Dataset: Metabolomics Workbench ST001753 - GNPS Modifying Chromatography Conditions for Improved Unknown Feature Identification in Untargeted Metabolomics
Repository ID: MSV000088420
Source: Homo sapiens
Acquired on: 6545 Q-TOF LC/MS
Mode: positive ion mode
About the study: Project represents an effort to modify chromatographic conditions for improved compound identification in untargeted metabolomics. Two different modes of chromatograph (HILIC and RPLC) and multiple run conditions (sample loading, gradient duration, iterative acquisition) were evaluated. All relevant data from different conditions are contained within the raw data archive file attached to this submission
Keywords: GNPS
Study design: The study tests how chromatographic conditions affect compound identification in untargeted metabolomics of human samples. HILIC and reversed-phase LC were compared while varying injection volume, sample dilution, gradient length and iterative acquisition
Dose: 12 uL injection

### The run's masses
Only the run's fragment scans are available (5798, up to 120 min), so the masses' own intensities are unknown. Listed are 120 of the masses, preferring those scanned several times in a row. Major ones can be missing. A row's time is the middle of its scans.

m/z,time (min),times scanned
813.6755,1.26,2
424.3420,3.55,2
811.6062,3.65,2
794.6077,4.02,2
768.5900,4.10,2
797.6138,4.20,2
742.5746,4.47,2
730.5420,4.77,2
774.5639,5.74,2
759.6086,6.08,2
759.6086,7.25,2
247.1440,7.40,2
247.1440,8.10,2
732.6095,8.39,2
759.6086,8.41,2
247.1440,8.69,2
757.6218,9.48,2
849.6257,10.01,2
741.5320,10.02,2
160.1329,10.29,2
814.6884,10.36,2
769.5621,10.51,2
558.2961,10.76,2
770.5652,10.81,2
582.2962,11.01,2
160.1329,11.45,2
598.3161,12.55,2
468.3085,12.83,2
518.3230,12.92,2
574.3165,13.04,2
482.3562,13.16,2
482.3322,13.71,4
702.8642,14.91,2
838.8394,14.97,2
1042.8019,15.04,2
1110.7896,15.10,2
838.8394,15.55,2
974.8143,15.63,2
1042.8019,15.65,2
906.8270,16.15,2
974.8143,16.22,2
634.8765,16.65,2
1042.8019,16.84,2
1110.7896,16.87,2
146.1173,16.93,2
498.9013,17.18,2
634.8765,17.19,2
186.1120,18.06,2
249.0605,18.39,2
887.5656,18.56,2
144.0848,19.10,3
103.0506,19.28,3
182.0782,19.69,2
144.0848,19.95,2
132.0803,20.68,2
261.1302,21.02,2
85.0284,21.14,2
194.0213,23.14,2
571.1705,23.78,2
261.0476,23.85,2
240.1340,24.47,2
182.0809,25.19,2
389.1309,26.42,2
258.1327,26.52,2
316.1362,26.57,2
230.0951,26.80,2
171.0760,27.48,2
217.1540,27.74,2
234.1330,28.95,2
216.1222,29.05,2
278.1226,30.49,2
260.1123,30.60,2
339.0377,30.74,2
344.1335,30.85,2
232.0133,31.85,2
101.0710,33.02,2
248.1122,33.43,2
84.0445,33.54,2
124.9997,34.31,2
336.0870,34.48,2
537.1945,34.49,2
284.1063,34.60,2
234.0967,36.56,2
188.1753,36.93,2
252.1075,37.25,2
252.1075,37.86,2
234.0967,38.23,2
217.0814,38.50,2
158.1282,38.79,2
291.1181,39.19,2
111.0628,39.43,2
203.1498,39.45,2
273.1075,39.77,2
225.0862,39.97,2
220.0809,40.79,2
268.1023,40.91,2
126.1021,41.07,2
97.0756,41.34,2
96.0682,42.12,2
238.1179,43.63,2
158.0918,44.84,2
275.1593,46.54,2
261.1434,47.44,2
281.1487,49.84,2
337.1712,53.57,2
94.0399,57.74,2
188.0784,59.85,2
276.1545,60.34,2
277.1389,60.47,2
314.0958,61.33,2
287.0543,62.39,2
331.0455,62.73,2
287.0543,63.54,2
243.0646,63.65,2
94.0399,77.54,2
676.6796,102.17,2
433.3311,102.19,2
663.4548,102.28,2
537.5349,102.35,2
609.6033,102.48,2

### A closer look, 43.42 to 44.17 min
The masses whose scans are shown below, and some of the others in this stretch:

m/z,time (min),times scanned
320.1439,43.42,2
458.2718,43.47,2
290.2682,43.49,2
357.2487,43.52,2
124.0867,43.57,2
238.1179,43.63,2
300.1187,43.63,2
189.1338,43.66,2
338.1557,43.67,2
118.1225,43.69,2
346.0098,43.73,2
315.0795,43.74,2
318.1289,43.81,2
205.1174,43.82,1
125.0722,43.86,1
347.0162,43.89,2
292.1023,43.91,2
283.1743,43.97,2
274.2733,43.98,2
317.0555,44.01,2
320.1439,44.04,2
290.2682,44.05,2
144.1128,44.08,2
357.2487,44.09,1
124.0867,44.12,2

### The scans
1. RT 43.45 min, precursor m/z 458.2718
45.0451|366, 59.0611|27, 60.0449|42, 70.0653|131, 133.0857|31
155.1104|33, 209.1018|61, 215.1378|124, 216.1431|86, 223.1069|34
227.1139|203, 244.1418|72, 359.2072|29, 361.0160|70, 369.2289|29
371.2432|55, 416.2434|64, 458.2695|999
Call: Likely formula C19H35N7O6 ([M+H]+, ion C19H36N7O6+). Confidence 0.92. Class: Polypeptides.
Annotated peaks:
- 59.0611 = C2H7N2+
- 60.0449 = C2H6NO+
- 70.0653 = C4H8N+
- 133.0857 = C6H13O3+
- 215.1378 = C10H19N2O3+
- 223.1069 = C11H15N2O3+
- 227.1139 = C9H15N4O3+
- 458.2695 = C19H36N7O6+ (precursor)
Candidates for C19H35N7O6 [M+H]+, with the chance of each:
- CC(C)C(NC(=O)C1CCCN1C(=O)C(CCCNC(=N)N)NC(=O)C(N)CO)C(=O)O (in silico), p=16%
- other, p=84%

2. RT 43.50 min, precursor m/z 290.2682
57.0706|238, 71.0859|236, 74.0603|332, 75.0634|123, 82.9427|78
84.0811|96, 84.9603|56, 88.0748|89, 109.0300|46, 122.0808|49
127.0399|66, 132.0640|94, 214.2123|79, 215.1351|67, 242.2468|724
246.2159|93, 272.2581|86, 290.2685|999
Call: Ion formula C16H36NO3+; adduct and structure open. Confidence 0.99.
Annotated peaks:
- 57.0706 = C4H9+
- 71.0859 = C5H11+
- 74.0603 = C3H8NO+
- 84.0811 = C5H10N+
- 88.0748 = C4H10NO+
- 122.0808 = C4H12NO3+ (C12H24 lost)
- 242.2468 = C15H32NO+ (CH4O2 lost)
- 272.2581 = C16H34NO2+ (H2O lost)
- 290.2685 = C16H36NO3+ (precursor)

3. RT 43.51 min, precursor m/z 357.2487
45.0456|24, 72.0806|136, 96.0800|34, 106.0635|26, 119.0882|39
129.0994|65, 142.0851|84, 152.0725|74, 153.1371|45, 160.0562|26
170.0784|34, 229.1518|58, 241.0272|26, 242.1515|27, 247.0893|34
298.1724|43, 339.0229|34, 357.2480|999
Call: Low-mass fragments fit 96.0800 C6H10N+, 72.0806 C4H10N+.

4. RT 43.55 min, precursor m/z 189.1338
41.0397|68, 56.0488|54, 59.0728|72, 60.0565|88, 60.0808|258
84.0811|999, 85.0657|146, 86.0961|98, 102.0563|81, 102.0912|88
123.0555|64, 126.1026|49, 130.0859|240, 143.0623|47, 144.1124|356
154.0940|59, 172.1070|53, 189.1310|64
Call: C7H16N4O2, [M+H]+: Homoarginine or an isomer (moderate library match). N=C(N)NCCCCC(N)C(=O)O.
Annotated peaks:
- 56.0488 = C3H6N+ (C4H11N3O2 lost)
- 84.0811 = C5H10N+ (C2H7N3O2 lost)
- 85.0657 = C5H9O+ (C2H8N4O lost)
- 86.0961 = C5H12N+ (C2H5N3O2 lost)
- 126.1026 = C6H12N3+ (CH5NO2 lost)
- 130.0859 = C6H12NO2+ (CH5N3 lost)
- 144.1124 = C6H14N3O+ (CH3NO lost)
- 172.1070 = C7H14N3O2+ (NH3 lost)

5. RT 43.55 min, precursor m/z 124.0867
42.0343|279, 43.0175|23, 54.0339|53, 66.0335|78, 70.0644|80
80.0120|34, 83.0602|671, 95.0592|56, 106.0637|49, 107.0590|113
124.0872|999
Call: Ion formula C6H10N3+; adduct and structure open. Confidence 1.00.
Annotated peaks:
- 42.0343 = C2H4N+ (C4H6N2 lost)
- 54.0339 = C3H4N+ (C3H6N2 lost)
- 66.0335 = C4H4N+ (C2H6N2 lost)
- 70.0644 = C4H8N+ (C2H2N2 lost)
- 83.0602 = C4H7N2+ (C2H3N lost)
- 95.0592 = C5H7N2+ (CH3N lost)
- 124.0872 = C6H10N3+ (precursor)

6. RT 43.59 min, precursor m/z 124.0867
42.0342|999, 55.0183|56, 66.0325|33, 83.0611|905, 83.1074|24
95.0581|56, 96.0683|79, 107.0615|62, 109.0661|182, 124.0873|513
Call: Ion formula C6H10N3+; adduct and structure open. Confidence 0.98.
Annotated peaks:
- 42.0342 = C2H4N+ (C4H6N2 lost)
- 83.0611 = C4H7N2+ (C2H3N lost)
- 124.0873 = C6H10N3+ (precursor)

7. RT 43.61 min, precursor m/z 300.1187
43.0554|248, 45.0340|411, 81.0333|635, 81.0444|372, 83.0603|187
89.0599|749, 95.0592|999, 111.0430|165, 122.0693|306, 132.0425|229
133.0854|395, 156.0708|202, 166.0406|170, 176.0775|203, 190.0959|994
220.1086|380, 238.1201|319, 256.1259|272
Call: Best ion formula, uncertain: C12H18N3O6+. Confidence 0.59.
Annotated peaks:
- 45.0340 = C2H5O+
- 81.0333 = C5H5O+
- 81.0444 = C4H5N2+
- 83.0603 = C4H7N2+
- 89.0599 = C4H9O2+
- 95.0592 = C5H7N2+
- 133.0854 = C6H13O3+ (C6H5N3O3 lost)
- 220.1086 = C11H14N3O2+ (CH4O4 lost)

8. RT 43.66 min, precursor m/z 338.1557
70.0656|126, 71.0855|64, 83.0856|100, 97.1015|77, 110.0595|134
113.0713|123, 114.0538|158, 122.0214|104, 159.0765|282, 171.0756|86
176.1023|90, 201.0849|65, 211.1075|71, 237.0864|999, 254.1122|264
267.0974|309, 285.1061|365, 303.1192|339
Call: Likely formula C12H23N3O8 ([M+H]+, ion C12H24N3O8+). Confidence 0.96.
Annotated peaks:
- 70.0656 = C4H8N+
- 71.0855 = C5H11+
- 83.0856 = C6H11+
- 97.1015 = C7H13+
- 110.0595 = C6H8NO+
- 113.0713 = C5H9N2O+
- 114.0538 = C5H8NO2+
- 159.0765 = C6H11N2O3+ (C6H13NO5 lost)
- 171.0756 = C7H11N2O3+ (C5H13NO5 lost)
- 176.1023 = C6H14N3O3+ (C6H10O5 lost)
- 211.1075 = C10H15N2O3+
- 237.0864 = C11H13N2O4+
- 254.1122 = C11H16N3O4+
- 267.0974 = C12H15N2O5+
- 285.1061 = C12H17N2O6+ (2 H2O + NH3 lost)
- 303.1192 = C12H19N2O7+ (H2O + NH3 lost)
Candidates for C12H23N3O8 [M+H]+, with the chance of each:
- NC(=O)NCCCC(NCC(=O)C(O)C(O)C(O)CO)C(=O)O (in silico), p=12%
- NC(=O)NCCCC(NCC1(O)OC(CO)C(O)C1O)C(=O)O (in silico), p=3%
- other, p=85%

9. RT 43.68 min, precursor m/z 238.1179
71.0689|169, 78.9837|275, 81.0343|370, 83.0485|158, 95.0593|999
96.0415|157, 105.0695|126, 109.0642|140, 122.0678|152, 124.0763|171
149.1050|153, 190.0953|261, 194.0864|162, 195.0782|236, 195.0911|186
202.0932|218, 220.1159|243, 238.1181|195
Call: Tentative formulas, best first: C11H16N3O3+, score 0.17. Low-mass fragments fit 124.0763 C7H10NO+, 105.0695 C8H9+, 81.0343 C5H5O+.

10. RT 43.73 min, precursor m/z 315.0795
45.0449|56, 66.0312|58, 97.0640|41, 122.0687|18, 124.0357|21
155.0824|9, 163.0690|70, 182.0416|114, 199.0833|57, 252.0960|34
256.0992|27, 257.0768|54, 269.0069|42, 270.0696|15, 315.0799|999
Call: [M+Na]+ of C10H16N2O8, probably EDTA, O=C(O)CN(CCN(CC(=O)O)CC(=O)O)CC(=O)O. Confidence 0.71.
Annotated peaks:
- 66.0312 = C2H5NNa+
- 97.0640 = C6H9O+
- 182.0416 = C6H9NNaO4+ (C4H7NO4 lost)
- 199.0833 = C9H13NO4+•
- 257.0768 = C10H13N2O6+
- 315.0799 = C10H16N2NaO8+ (precursor)
Candidates for C10H16N2O8 [M+Na]+, with the chance of each:
- EDTA, O=C(O)CN(CCN(CC(=O)O)CC(=O)O)CC(=O)O, p=71%
- other, p=29%

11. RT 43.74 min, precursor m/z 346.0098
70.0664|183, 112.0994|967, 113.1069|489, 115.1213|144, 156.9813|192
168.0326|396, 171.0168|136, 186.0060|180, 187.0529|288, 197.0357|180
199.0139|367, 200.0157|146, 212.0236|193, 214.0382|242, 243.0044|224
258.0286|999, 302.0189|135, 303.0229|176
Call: Losses from the precursor: CO2 to 302.0189. Low-mass fragments fit 113.1069 C6H13N2+.

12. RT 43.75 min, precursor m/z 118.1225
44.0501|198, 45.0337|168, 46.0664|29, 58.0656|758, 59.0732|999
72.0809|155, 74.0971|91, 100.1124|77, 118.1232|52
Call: [M+H]+ of C6H15NO, probably N,N-Diethylethanolamine, CCN(CC)CCO. Confidence 0.80.
Annotated peaks:
- 44.0501 = C2H6N+ (C4H10O lost)
- 45.0337 = C2H5O+ (C4H11N lost)
- 58.0656 = C3H8N+ (C3H8O lost)
- 72.0809 = C4H10N+ (C2H6O lost)
- 74.0971 = C4H12N+ (C2H4O lost)
- 100.1124 = C6H14N+ (H2O lost)
- 118.1232 = C6H16NO+ (precursor)
Candidates for C6H15NO [M+H]+, with the chance of each:
- N,N-Diethylethanolamine, CCN(CC)CCO, p=80%
- other, p=20%

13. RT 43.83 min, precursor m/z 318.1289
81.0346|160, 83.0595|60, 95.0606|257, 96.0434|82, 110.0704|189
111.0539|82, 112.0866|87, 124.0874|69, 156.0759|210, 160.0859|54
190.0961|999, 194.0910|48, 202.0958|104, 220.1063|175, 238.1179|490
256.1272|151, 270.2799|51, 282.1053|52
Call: Likely formula C12H19N3O7 ([M+H]+, ion C12H20N3O7+). Confidence 0.97.
Annotated peaks:
- 83.0595 = C4H7N2+
- 95.0606 = C5H7N2+
- 96.0434 = C5H6NO+
- 110.0704 = C5H8N3+
- 112.0866 = C5H10N3+
- 124.0874 = C6H10N3+ (C6H10O7 lost)
- 156.0759 = C6H10N3O2+ (C6H10O5 lost)
- 160.0859 = C9H10N3+
- 190.0961 = C10H12N3O+
- 194.0910 = C9H12N3O2+ (C3H8O5 lost)
- 238.1179 = C11H16N3O3+ (CH4O4 lost)
Candidates for C12H19N3O7 [M+H]+, with the chance of each:
- <small>D</small>-Fructose-<small>L</small>-histidine, O=C(O)C(Cc1cnc[nH]1)NCC(=O)C(O)C(O)C(O)CO, p=20%
- N-(1-Deoxy-1-fructosyl)histidine, O=C(O)C(Cc1c[nH]cn1)NCC1(O)OC(CO)C(O)C1O, p=12%
- O=C(O)C(Cc1cnc[nH]1)NCC1(O)OCC(O)C(O)C1O, p=5%
- other, p=63%

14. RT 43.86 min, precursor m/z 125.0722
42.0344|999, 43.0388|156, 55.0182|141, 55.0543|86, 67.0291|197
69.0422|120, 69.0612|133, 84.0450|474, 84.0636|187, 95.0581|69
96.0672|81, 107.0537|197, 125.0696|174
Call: Ion formula C6H9N2O+; adduct and structure open. Confidence 0.91.
Annotated peaks:
- 42.0344 = C2H4N+ (C4H5NO lost)
- 55.0182 = C3H3O+ (C3H6N2 lost)
- 55.0543 = C4H7+ (C2H2N2O lost)
- 67.0291 = C3H3N2+ (C3H6O lost)
- 84.0450 = C4H6NO+ (C2H3N lost)
- 125.0696 = C6H9N2O+ (precursor)

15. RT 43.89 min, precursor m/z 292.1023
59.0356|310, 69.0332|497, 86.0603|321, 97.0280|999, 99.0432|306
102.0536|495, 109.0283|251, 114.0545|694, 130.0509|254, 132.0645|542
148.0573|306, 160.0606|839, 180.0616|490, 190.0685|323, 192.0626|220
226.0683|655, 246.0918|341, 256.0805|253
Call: Ion formula C11H18NO8+; adduct and structure open. Confidence 1.00.
Annotated peaks:
- 69.0332 = C4H5O+
- 86.0603 = C4H8NO+
- 97.0280 = C5H5O2+ (C6H13NO6 lost)
- 99.0432 = C5H7O2+ (C6H11NO6 lost)
- 109.0283 = C6H5O2+ (C5H13NO6 lost)
- 114.0545 = C5H8NO2+ (C6H10O6 lost)
- 132.0645 = C5H10NO3+ (C6H8O5 lost)
- 160.0606 = C6H10NO4+ (C5H8O4 lost)
- 256.0805 = C11H14NO6+ (2 H2O lost)

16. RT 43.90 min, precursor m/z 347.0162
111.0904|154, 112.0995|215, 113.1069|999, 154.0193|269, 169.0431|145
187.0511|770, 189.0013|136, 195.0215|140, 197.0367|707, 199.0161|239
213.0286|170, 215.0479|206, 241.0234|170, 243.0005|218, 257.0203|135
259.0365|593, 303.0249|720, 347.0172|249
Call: Tentative formulas, best first: C9H14N2NaO7P2+, score 0.09. Losses from the precursor: CO2 to 303.0249. Low-mass fragments fit 113.1069 C6H13N2+.

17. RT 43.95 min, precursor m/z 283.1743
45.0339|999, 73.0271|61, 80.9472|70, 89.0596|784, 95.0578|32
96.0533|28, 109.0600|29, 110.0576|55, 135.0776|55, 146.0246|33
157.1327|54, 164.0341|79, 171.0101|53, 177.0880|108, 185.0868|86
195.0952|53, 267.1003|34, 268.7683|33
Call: Tentatively Hexaethylene glycol, OCCOCCOCCOCCOCCOCCO (C12H26O7, [M+H]+). A better scan would help confirm this. Confidence 0.53.
Annotated peaks:
- 45.0339 = C2H5O+
- 89.0596 = C4H9O2+ (C8H18O5 lost)
Candidates for C12H26O7 [M+H]+, with the chance of each:
- Hexaethylene glycol, OCCOCCOCCOCCOCCOCCO, p=53%
- other, p=47%

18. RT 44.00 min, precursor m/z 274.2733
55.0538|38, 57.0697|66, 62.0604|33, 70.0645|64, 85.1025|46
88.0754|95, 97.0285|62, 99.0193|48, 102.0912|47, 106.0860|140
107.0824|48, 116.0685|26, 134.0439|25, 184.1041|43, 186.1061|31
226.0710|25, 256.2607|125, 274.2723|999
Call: [M+H]+ of C16H35NO2; a weak lead is Lauryldiethanolamine, CCCCCCCCCCCCN(CCO)CCO or something close to it.

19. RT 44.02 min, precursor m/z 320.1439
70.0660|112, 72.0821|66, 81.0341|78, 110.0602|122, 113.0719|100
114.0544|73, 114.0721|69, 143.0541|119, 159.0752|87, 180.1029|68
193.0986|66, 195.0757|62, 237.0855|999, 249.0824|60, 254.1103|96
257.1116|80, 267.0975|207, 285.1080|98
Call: Ion formula C12H22N3O7+; adduct and structure open. Confidence 0.99.
Annotated peaks:
- 70.0660 = C4H8N+
- 81.0341 = C5H5O+
- 110.0602 = C6H8NO+
- 113.0719 = C5H9N2O+
- 114.0544 = C5H8NO2+
- 180.1029 = C10H14NO2+ (C2H8N2O5 lost)
- 195.0757 = C9H11N2O3+
- 237.0855 = C11H13N2O4+
- 257.1116 = C11H17N2O5+ (CH5NO2 lost)
- 267.0975 = C12H15N2O5+ (2 H2O + NH3 lost)
- 285.1080 = C12H17N2O6+ (H2O + NH3 lost)

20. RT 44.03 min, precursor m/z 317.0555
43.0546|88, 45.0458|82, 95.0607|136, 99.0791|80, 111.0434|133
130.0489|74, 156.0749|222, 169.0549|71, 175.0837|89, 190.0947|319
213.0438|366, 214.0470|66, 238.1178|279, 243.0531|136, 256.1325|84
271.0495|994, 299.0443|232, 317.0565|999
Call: Losses from the precursor: H2O to 299.0443, CH2O2 to 271.0495. Low-mass fragments fit 95.0607 C5H7N2+, 43.0546 C3H7+.

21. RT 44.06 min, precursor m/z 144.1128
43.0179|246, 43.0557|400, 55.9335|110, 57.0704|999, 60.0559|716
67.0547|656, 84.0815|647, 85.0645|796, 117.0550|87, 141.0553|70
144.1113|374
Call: Likely formula C6H13N3O ([M+H]+, ion C6H14N3O+). Confidence 0.95.
Annotated peaks:
- 43.0179 = C2H3O+ (C4H11N3 lost)
- 57.0704 = C4H9+ (C2H5N3O lost)
- 67.0547 = C5H7+ (CH7N3O lost)
- 84.0815 = C5H10N+ (CH4N2O lost)
- 85.0645 = C5H9O+ (CH5N3 lost)
- 144.1113 = C6H14N3O+ (precursor)

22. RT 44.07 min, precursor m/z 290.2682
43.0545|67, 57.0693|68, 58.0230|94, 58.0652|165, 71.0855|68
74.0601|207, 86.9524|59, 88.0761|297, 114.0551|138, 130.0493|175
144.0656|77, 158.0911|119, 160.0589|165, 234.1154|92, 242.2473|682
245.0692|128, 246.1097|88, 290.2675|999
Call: Best ion formula, uncertain: C16H36NO3+. Confidence 0.86.
Annotated peaks:
- 43.0545 = C3H7+
- 57.0693 = C4H9+
- 58.0652 = C3H8N+
- 71.0855 = C5H11+
- 74.0601 = C3H8NO+
- 88.0761 = C4H10NO+
- 242.2473 = C15H32NO+ (CH4O2 lost)
- 290.2675 = C16H36NO3+ (precursor)
Candidates for C16H32O3 [M+NH4]+, with the chance of each:
- 16-hydroxypalmitic acid, O=C(O)CCCCCCCCCCCCCCCO, p=7%
- hydroxyhexadecanoate, CCCCCCCCCCCCCCC(O)C(=O)O, p=3%
- other, p=90%

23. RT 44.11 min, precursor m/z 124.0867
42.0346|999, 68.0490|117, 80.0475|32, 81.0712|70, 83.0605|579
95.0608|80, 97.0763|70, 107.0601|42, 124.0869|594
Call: Ion formula C6H10N3+; adduct and structure open. Confidence 1.00.
Annotated peaks:
- 42.0346 = C2H4N+ (C4H6N2 lost)
- 68.0490 = C4H6N+ (C2H4N2 lost)
- 83.0605 = C4H7N2+ (C2H3N lost)
- 95.0608 = C5H7N2+ (CH3N lost)
- 97.0763 = C5H9N2+ (HCN lost)
- 107.0601 = C6H7N2+ (NH3 lost)
- 124.0869 = C6H10N3+ (precursor)

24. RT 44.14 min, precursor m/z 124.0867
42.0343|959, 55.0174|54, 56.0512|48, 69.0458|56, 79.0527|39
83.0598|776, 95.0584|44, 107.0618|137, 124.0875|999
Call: Ion formula C6H10N3+; adduct and structure open. Confidence 1.00.
Annotated peaks:
- 42.0343 = C2H4N+ (C4H6N2 lost)
- 83.0598 = C4H7N2+ (C2H3N lost)
- 124.0875 = C6H10N3+ (precursor)

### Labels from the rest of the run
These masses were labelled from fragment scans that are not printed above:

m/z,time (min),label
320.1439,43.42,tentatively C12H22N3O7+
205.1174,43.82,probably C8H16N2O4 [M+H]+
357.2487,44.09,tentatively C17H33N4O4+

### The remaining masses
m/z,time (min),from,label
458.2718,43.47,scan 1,probably C19H35N7O6 [M+H]+
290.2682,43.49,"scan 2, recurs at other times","C16H36NO3+ (perhaps background, or a peak's tail)"
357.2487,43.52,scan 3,unlabelled
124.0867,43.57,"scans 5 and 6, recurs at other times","C6H10N3+ (perhaps background, or a peak's tail)"
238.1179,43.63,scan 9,unlabelled
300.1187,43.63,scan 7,tentatively C12H18N3O6+
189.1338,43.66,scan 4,"tentatively Homoarginine or an isomer, C7H16N4O2 [M+H]+"
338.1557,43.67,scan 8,probably C12H23N3O8 [M+H]+
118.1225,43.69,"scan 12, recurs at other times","likely N,N-Diethylethanolamine, C6H15NO [M+H]+, usually a lab contaminant (perhaps background, or a peak's tail)"
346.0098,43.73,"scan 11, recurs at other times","unlabelled (perhaps background, or a peak's tail)"
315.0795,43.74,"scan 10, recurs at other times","likely EDTA, C10H16N2O8 [M+Na]+, usually a lab contaminant (perhaps background, or a peak's tail)"
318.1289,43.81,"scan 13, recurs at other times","probably C12H19N3O7 [M+H]+ (perhaps background, or a peak's tail)"
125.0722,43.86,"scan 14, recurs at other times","C6H9N2O+ (perhaps background, or a peak's tail)"
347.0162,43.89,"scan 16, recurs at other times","unlabelled (perhaps background, or a peak's tail)"
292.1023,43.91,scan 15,C11H18NO8+
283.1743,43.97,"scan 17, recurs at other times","tentatively Hexaethylene glycol, C12H26O7 [M+H]+, usually a lab contaminant (perhaps background, or a peak's tail)"
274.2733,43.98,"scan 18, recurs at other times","tentatively Lauryldiethanolamine or an isomer, C16H35NO2 [M+H]+, usually a lab contaminant (perhaps background, or a peak's tail)"
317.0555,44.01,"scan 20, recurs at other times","unlabelled (perhaps background, or a peak's tail)"
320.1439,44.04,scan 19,C12H22N3O7+
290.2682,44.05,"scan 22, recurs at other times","tentatively C16H36NO3+ (perhaps background, or a peak's tail)"
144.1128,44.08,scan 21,probably C6H13N3O [M+H]+
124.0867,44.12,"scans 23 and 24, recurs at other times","C6H10N3+ (perhaps background, or a peak's tail)"